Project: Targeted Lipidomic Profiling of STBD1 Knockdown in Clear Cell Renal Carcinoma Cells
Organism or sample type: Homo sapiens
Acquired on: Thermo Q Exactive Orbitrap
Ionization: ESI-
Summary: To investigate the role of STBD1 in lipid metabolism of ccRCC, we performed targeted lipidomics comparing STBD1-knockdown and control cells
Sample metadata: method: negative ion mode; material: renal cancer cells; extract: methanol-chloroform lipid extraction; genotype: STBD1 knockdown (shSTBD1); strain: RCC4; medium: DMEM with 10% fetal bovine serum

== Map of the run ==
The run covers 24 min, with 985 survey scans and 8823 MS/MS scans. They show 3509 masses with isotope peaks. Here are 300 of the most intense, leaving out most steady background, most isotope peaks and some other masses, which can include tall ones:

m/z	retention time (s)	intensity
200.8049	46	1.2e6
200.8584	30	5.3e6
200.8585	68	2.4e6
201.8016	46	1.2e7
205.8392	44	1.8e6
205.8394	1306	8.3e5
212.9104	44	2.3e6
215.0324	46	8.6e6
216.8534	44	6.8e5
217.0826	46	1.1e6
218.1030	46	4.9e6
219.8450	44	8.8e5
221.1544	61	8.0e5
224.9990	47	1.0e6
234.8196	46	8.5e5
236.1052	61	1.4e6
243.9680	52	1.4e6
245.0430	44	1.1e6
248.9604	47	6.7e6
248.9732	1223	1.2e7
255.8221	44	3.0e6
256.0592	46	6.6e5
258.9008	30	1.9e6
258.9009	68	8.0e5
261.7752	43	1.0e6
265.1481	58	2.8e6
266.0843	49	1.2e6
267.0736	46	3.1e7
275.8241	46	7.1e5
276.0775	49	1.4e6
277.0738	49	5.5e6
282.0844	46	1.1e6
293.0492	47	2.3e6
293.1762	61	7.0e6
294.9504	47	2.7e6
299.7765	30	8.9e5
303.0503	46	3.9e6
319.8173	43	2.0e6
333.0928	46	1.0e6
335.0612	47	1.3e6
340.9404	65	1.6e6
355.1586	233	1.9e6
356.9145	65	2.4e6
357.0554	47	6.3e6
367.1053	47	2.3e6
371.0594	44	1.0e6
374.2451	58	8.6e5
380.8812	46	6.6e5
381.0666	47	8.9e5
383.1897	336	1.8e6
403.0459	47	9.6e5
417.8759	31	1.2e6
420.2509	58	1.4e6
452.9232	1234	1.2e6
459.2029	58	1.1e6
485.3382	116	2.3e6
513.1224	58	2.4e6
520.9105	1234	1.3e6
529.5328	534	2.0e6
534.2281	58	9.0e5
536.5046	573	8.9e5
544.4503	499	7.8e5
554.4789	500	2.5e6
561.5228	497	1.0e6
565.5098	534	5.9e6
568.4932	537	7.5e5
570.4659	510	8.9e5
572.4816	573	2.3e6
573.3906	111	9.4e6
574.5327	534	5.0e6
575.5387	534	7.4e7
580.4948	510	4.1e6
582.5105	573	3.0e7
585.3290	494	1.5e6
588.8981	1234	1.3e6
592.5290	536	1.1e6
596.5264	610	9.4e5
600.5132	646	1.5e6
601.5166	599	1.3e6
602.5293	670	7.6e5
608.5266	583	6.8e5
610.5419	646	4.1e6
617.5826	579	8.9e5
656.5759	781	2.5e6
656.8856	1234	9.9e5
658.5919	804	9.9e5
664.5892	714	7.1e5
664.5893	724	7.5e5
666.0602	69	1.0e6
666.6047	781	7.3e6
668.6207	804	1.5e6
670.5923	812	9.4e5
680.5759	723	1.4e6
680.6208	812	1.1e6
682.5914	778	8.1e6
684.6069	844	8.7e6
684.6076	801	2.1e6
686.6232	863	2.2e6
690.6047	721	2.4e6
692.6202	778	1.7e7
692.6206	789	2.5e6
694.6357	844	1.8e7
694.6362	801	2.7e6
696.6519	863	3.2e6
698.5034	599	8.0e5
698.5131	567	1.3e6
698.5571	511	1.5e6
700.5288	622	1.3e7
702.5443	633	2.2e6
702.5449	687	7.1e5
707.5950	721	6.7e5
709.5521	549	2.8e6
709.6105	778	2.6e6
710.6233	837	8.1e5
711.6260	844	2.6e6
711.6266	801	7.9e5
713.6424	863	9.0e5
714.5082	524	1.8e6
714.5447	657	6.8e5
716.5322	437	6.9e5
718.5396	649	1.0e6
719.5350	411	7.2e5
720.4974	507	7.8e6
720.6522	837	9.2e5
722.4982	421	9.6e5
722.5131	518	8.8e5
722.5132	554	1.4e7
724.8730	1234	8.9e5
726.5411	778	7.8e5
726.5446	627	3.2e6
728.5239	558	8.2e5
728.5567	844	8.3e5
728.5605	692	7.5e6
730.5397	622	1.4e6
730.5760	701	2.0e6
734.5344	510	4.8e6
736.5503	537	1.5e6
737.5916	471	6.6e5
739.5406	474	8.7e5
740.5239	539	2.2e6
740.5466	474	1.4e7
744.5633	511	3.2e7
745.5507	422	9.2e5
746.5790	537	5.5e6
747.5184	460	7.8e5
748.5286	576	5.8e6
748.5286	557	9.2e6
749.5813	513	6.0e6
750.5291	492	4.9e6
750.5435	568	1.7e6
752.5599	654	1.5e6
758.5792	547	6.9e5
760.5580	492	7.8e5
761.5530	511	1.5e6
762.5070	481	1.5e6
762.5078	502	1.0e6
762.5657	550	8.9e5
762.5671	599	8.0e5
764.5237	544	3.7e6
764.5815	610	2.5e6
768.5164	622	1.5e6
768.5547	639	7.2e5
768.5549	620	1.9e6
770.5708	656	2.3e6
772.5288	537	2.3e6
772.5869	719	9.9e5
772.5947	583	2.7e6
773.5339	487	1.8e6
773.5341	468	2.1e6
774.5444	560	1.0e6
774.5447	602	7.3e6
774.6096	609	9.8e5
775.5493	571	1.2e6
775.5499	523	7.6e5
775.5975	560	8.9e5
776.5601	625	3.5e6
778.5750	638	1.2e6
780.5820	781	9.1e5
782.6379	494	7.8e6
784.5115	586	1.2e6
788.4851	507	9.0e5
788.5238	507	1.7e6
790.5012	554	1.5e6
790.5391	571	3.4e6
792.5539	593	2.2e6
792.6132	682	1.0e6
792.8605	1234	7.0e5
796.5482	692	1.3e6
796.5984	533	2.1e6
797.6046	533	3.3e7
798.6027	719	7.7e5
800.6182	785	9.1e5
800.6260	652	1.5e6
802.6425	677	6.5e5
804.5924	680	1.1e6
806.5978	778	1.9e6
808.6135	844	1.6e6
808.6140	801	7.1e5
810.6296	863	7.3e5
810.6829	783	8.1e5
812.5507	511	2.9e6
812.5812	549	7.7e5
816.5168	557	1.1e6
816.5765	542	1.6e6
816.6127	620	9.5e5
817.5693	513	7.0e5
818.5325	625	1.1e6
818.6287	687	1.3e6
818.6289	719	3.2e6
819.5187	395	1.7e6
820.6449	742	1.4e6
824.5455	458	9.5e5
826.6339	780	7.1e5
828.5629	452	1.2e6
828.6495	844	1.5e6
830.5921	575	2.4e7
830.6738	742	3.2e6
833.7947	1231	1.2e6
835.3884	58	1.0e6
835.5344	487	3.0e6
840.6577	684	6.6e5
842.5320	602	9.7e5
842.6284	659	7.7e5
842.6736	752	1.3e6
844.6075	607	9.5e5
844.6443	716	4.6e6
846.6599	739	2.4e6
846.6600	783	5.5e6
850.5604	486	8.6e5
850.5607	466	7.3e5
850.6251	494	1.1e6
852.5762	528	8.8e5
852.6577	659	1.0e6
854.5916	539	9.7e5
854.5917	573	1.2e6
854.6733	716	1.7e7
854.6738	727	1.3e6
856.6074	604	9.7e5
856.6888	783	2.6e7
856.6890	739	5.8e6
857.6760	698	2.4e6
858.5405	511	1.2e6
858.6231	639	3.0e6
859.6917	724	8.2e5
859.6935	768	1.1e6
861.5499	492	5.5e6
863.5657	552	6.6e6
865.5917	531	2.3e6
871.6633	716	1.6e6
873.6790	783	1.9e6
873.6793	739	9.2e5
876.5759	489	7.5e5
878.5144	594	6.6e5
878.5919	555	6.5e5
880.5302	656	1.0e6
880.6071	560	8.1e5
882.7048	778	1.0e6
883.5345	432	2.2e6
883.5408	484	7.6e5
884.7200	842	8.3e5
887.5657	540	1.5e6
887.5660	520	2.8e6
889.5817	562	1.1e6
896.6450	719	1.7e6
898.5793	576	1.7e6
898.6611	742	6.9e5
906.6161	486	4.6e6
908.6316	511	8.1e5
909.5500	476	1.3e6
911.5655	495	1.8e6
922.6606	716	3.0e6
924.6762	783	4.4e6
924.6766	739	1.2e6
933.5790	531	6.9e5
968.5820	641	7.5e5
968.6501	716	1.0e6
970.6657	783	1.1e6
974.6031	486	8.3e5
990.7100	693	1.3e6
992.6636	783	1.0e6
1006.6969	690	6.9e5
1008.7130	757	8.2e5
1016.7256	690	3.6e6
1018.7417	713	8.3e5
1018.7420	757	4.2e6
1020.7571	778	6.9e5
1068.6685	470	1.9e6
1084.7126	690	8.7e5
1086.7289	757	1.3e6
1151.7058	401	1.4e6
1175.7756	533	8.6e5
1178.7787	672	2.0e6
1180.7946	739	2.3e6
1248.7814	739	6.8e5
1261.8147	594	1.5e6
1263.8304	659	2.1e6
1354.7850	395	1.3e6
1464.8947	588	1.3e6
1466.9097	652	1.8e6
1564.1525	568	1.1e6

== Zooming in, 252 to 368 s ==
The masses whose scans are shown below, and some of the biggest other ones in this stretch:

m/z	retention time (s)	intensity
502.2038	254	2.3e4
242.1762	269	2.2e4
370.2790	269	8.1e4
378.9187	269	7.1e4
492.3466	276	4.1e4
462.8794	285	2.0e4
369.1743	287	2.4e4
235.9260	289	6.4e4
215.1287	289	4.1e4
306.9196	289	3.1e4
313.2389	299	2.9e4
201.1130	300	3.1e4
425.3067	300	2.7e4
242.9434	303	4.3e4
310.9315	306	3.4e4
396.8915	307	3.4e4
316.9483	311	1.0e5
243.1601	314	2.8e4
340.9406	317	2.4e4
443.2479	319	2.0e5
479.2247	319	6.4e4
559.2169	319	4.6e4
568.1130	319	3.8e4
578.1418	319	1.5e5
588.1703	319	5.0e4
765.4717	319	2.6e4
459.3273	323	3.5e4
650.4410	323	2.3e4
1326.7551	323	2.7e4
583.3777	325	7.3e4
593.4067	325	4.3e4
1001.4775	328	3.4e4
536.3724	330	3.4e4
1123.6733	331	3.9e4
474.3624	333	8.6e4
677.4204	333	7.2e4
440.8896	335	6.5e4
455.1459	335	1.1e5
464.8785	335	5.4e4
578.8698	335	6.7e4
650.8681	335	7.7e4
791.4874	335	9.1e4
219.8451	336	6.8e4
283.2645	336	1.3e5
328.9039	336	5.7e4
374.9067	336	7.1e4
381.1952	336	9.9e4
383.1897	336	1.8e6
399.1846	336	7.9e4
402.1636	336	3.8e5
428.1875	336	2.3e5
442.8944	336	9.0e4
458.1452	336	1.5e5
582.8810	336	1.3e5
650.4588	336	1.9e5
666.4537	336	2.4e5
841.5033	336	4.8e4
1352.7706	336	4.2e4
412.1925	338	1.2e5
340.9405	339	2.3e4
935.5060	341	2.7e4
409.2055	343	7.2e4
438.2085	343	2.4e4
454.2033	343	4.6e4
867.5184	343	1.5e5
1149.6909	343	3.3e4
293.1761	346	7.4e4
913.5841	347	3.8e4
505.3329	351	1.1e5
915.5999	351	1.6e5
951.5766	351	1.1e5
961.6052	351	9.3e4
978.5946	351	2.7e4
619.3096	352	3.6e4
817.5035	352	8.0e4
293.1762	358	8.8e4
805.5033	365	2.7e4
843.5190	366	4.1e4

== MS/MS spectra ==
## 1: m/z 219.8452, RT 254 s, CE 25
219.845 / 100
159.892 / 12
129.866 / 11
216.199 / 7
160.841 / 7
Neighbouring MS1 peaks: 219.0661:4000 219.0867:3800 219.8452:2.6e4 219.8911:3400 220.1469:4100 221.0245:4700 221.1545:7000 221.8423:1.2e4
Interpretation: Reads as inorganic or metal-containing ion.

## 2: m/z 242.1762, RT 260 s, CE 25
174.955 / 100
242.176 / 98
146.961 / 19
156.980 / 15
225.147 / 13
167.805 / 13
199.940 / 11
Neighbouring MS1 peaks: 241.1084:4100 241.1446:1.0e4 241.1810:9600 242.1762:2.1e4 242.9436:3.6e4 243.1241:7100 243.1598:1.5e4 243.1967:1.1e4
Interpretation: Ion formula probably C13H24NO3-. This spectrum alone may not be enough to confirm it. Much of the strong signal is not assigned to this ion.

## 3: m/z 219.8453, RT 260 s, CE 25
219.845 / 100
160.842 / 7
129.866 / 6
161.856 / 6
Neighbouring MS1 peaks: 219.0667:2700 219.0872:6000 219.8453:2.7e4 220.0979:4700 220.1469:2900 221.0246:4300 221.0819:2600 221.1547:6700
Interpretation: Reads as inorganic or metal-containing ion. This scan alone may not settle the call.

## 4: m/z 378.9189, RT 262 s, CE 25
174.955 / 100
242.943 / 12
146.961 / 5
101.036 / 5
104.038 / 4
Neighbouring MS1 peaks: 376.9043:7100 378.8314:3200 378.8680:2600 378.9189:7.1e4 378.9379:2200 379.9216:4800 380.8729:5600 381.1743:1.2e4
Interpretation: Reads as inorganic or metal-containing ion.

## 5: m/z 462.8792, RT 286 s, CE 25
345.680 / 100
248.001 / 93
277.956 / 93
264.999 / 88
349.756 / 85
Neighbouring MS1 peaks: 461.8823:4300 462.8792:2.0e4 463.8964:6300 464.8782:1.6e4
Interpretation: Reads as inorganic or metal-containing ion.

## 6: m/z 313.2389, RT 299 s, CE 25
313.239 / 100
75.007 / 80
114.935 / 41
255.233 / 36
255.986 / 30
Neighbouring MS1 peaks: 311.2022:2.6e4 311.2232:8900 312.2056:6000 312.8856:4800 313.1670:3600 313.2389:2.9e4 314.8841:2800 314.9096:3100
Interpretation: Ion formula probably C18H33O4-.

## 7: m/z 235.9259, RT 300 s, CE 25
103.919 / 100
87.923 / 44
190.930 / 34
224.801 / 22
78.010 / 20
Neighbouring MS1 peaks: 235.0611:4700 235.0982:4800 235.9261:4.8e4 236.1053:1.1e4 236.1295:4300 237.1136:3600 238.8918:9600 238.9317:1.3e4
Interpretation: Reads as inorganic or metal-containing ion.

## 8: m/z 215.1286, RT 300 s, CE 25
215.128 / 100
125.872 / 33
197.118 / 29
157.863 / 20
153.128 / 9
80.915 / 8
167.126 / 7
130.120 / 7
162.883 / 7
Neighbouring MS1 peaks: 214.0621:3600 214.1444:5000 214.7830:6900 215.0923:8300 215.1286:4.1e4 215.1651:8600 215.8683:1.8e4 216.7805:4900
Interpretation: C11H19O4-; most likely C11H20O4 as [M-H]-. No structure assigned.

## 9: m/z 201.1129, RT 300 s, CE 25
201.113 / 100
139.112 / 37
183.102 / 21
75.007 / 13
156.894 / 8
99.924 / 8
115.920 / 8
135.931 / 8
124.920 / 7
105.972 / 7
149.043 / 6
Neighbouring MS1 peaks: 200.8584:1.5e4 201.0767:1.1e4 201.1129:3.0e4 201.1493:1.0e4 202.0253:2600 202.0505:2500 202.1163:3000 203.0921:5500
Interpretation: Ion formula probably C10H17O4-. This scan alone may not settle the call. The spectrum may be mixed.

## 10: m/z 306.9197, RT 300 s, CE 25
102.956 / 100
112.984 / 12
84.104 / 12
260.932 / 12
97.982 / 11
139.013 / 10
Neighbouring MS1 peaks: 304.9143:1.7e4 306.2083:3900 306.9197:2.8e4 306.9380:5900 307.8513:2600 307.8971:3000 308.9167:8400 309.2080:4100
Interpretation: Reads as inorganic or metal-containing ion.

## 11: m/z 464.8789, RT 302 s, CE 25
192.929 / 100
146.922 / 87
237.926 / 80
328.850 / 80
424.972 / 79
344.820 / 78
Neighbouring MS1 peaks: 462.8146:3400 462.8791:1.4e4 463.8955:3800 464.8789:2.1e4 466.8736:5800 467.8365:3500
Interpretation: Reads as inorganic or metal-containing ion.

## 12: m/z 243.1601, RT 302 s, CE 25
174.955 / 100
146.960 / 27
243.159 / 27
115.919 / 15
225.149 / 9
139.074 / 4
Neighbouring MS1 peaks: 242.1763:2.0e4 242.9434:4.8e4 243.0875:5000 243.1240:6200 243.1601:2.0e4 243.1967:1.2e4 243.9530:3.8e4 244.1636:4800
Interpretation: Ion formula probably C13H23O4-. Much of the strong signal is not assigned to this ion. The spectrum may be mixed.

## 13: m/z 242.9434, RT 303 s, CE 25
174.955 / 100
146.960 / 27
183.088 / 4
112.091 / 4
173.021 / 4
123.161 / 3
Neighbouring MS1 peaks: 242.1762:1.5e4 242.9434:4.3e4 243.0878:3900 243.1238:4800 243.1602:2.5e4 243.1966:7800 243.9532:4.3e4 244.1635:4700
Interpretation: Reads as inorganic or metal-containing ion.

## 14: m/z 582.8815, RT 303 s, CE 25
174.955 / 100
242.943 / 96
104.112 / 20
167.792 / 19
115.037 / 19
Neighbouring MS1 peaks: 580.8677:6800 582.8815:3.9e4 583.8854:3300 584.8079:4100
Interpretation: Reads as inorganic or metal-containing ion.

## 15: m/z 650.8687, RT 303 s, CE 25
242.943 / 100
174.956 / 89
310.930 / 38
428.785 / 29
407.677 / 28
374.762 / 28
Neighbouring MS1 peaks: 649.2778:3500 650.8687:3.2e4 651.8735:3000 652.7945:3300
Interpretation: Reads as inorganic or metal-containing ion. This scan alone may not settle the call.

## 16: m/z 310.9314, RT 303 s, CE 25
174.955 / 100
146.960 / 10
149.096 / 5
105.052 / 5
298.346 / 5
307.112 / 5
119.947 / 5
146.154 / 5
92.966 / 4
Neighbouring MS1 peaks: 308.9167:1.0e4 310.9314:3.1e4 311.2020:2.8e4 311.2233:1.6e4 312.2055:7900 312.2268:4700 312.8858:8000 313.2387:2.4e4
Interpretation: Reads as inorganic or metal-containing ion. The spectrum may be mixed.

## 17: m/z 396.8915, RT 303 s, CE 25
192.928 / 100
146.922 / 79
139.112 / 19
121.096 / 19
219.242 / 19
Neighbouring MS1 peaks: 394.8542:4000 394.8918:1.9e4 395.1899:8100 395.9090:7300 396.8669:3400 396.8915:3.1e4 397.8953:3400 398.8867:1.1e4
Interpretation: Reads as inorganic or metal-containing ion. This scan alone may not settle the call.

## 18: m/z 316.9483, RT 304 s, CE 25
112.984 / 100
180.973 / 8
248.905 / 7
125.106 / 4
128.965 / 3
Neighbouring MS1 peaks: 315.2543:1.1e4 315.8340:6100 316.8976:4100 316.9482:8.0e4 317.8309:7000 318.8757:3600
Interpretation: Reads as inorganic or metal-containing ion.

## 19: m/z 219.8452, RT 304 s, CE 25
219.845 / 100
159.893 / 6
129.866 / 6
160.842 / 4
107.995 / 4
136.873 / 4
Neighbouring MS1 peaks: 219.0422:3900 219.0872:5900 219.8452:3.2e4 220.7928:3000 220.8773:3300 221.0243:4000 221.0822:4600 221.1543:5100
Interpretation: Reads as inorganic or metal-containing ion.

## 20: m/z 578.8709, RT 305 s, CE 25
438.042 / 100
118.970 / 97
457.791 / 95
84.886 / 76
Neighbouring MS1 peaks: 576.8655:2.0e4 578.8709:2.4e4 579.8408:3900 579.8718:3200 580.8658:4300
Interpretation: Reads as inorganic or metal-containing ion.

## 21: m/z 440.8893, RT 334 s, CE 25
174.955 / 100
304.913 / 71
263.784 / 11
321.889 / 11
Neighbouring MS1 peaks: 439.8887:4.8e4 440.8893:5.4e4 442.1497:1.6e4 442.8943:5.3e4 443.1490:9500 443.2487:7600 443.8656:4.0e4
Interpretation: Reads as inorganic or metal-containing ion.

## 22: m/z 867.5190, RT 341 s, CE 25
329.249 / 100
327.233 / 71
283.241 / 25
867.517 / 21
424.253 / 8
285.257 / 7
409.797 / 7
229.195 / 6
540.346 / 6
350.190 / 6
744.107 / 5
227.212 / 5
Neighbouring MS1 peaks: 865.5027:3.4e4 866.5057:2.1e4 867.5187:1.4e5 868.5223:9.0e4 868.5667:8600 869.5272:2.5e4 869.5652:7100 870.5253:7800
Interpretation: C50H76O10P-; most likely C50H77O10P as [M-H]-. No structure assigned. Likely class: Glycerophospholipids.
Peak formulas, by exact mass: 229.195: C17H25-; 327.233: C22H31O2-; 329.249: C22H33O2-; 867.517: C50H76O10P- (precursor)

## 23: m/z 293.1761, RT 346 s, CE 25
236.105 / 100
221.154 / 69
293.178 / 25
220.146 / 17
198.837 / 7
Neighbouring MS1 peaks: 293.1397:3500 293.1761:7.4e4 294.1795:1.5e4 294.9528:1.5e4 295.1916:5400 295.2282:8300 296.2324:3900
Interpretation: C17H25O4-; most likely C17H26O4 as [M-H]-. No structure assigned.
Chance of each structure for C17H26O4 [M-H]-: CC(C)(C)C1=CC(O)(CCC(=O)O)C=C(C(C)(C)C)C1=O (37%); CCOC(=O)C1=CC(O)(C(C)(C)C)C(=O)C(C(C)(C)C)=C1 (4%); (3,5-ditert-butyl-4-hydroxyphenyl) 3-hydroxypropanoate, CC(C)(C)c1cc(OC(=O)CCO)cc(C(C)(C)C)c1O (4%); something else (55%)
Peak formulas, by exact mass: 220.146: C14H20O2-•; 221.154: C14H21O2- (loss of C3H4O2); 236.105: C13H16O4-•; 293.178: C17H25O4- (precursor)

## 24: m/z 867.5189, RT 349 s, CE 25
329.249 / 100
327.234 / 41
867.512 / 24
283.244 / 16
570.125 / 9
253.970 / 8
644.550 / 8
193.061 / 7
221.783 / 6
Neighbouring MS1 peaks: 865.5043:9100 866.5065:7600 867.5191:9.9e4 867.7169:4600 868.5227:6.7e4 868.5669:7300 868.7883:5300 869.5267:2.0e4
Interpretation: C50H76O10P-; most likely C50H77O10P as [M-H]-. No structure assigned. Likely class: Glycerophospholipids.
Peak formulas, by exact mass: 283.244: C21H31-; 329.249: C22H33O2-; 867.512: C50H76O10P- (precursor)

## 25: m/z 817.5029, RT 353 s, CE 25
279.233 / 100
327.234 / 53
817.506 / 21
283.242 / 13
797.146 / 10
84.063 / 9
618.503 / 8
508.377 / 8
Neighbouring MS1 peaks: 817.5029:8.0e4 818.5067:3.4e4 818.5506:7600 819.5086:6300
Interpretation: C46H74O10P-; most likely C46H75O10P as [M-H]-. No structure assigned. Likely class: Glycerophospholipids.
Peak formulas, by exact mass: 279.233: C18H31O2-; 283.242: C21H31-; 817.506: C46H74O10P- (precursor)

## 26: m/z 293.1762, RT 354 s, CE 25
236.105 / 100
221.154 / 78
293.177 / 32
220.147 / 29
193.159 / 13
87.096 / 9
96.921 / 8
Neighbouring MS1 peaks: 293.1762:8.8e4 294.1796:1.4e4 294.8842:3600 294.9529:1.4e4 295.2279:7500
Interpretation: C17H25O4-; most likely C17H26O4 as [M-H]-. No structure assigned.
Chance of each structure for C17H26O4 [M-H]-: CC(C)(C)C1=CC(O)(CCC(=O)O)C=C(C(C)(C)C)C1=O (36%); CCOC(=O)C1=CC(O)(C(C)(C)C)C(=O)C(C(C)(C)C)=C1 (4%); (3,5-ditert-butyl-4-hydroxyphenyl) 3-hydroxypropanoate, CC(C)(C)c1cc(OC(=O)CCO)cc(C(C)(C)C)c1O (4%); something else (56%)
Peak formulas, by exact mass: 220.147: C14H20O2-•; 221.154: C14H21O2- (loss of C3H4O2); 236.105: C13H16O4-•; 293.177: C17H25O4- (precursor)

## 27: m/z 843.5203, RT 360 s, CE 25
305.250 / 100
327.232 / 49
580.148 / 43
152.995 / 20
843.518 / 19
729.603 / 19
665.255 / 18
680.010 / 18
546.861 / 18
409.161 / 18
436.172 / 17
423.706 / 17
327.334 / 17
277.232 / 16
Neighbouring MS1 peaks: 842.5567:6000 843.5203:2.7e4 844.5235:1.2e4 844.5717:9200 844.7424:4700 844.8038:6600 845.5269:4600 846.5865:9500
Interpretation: phosphatidylglycerol (or its isomer BMP); PG 20:3_22:6; C48H77O10P; [M-H]-.
Peak formulas, by exact mass: 152.995: C3H6O5P-; 327.232: C22H31O2-; 409.161: C31H21O-; 843.518: C48H76O10P- (precursor)

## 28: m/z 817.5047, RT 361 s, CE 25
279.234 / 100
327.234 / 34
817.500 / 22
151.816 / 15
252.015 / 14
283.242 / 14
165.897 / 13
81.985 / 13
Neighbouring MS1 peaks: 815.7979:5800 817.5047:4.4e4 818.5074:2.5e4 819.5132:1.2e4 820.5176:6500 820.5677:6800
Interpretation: C46H74O10P-; most likely C46H75O10P as [M-H]-. No structure assigned. Likely class: Glycerophospholipids.
Peak formulas, by exact mass: 279.234: C18H31O2-; 327.234: C22H31O2-; 817.500: C46H74O10P- (precursor)

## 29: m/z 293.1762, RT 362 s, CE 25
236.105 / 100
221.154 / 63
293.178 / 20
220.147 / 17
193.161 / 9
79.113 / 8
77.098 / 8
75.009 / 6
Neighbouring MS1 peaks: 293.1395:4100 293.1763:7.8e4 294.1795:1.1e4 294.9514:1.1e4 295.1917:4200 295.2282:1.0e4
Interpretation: C17H25O4-; most likely C17H26O4 as [M-H]-. No structure assigned.
Chance of each structure for C17H26O4 [M-H]-: CC(C)(C)C1=CC(O)(CCC(=O)O)C=C(C(C)(C)C)C1=O (36%); CCOC(=O)C1=CC(O)(C(C)(C)C)C(=O)C(C(C)(C)C)=C1 (4%); (3,5-ditert-butyl-4-hydroxyphenyl) 3-hydroxypropanoate, CC(C)(C)c1cc(OC(=O)CCO)cc(C(C)(C)C)c1O (4%); something else (56%)
Peak formulas, by exact mass: 75.009: C2H3O3-; 220.147: C14H20O2-•; 221.154: C14H21O2- (loss of C3H4O2); 236.105: C13H16O4-•; 293.178: C17H25O4- (precursor)

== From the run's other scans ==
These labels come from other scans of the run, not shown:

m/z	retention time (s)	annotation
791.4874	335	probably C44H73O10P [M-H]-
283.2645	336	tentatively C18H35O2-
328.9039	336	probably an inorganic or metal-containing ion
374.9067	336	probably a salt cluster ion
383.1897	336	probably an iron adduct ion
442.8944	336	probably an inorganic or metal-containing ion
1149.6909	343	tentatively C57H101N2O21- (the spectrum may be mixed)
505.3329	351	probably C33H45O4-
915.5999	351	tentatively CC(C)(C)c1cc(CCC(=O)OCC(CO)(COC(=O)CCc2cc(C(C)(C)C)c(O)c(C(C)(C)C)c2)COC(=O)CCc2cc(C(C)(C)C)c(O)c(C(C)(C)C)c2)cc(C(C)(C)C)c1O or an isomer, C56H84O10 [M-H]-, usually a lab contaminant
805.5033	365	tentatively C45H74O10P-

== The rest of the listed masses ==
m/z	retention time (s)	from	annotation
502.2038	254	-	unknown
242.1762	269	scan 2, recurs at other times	tentatively C13H24NO3- (the spectrum may be mixed) (perhaps background, or a peak's tail)
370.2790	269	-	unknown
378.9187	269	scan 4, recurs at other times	probably an inorganic or metal-containing ion (perhaps background, or a peak's tail)
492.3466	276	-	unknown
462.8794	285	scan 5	probably an inorganic or metal-containing ion
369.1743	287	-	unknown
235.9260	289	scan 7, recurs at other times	probably an inorganic or metal-containing ion (perhaps background, or a peak's tail)
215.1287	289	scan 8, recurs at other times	probably C11H20O4 [M-H]- (perhaps background, or a peak's tail)
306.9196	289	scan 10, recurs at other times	probably an inorganic or metal-containing ion (perhaps background, or a peak's tail)
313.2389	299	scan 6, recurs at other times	tentatively C18H33O4- (perhaps background, or a peak's tail)
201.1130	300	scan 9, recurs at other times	tentatively C10H17O4- (the spectrum may be mixed) (perhaps background, or a peak's tail)
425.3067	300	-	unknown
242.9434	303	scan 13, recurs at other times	probably an inorganic or metal-containing ion (perhaps background, or a peak's tail)
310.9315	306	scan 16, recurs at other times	probably an inorganic or metal-containing ion (perhaps background, or a peak's tail)
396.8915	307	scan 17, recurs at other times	probably an inorganic or metal-containing ion (perhaps background, or a peak's tail)
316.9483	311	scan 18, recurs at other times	probably an inorganic or metal-containing ion (perhaps background, or a peak's tail)
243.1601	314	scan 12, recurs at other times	tentatively C13H23O4- (the spectrum may be mixed) (perhaps background, or a peak's tail)
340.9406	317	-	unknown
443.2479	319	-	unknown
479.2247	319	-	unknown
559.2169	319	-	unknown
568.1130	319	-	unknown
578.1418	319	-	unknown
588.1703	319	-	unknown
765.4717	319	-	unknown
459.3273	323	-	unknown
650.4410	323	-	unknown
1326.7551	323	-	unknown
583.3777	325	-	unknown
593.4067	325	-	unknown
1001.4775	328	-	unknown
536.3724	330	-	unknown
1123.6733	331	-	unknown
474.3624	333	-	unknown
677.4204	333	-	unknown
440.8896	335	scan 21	probably an inorganic or metal-containing ion
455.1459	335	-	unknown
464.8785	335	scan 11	probably an inorganic or metal-containing ion
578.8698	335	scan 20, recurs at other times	probably an inorganic or metal-containing ion (perhaps background, or a peak's tail)
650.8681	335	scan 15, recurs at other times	probably an inorganic or metal-containing ion (perhaps background, or a peak's tail)
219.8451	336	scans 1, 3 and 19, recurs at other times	probably an inorganic or metal-containing ion (perhaps background, or a peak's tail)
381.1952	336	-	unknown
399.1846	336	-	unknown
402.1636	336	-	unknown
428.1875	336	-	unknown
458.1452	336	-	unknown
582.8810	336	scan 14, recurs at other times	probably an inorganic or metal-containing ion (perhaps background, or a peak's tail)
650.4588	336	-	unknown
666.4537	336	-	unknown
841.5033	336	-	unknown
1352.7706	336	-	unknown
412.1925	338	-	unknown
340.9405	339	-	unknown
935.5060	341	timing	probably [M-H+HCOONa]- of the molecule that gives 867.5184 (C50H77O10P)
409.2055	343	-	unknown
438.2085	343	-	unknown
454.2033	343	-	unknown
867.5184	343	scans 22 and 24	probably C50H77O10P [M-H]-
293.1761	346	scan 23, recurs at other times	probably C17H26O4 [M-H]- (perhaps background, or a peak's tail)
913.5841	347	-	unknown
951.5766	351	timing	probably [M+Cl]- of the molecule that gives 915.5999 (C56H84O10), usually a lab contaminant
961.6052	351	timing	probably [M+HCOO]- of the molecule that gives 915.5999 (C56H84O10), usually a lab contaminant
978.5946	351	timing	probably [M+NO3]- of the molecule that gives 915.5999 (C56H84O10), usually a lab contaminant
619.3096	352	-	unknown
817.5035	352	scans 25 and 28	probably C46H75O10P [M-H]-
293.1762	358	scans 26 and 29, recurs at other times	probably C17H26O4 [M-H]- (perhaps background, or a peak's tail)
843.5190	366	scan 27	PG 20:3_22:6 or its isomer BMP, C48H77O10P [M-H]-

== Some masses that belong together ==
- At 343 s, 2 masses probably come from one molecule, C50H77O10P: 867.5184 [M-H]- and 935.5060 [M-H+HCOONa]-.
- At 351 s, 4 masses probably come from one molecule, tentatively CC(C)(C)c1cc(CCC(=O)OCC(CO)(COC(=O)CCc2cc(C(C)(C)C)c(O)c(C(C)(C)C)c2)COC(=O)CCc2cc(C(C)(C)C)c(O)c(C(C)(C)C)c2)cc(C(C)(C)C)c1O or an isomer (C56H84O10), usually a lab contaminant: 915.5999 [M-H]-, 961.6052 [M+HCOO]-, 951.5766 [M+Cl]- and 978.5946 [M+NO3]-.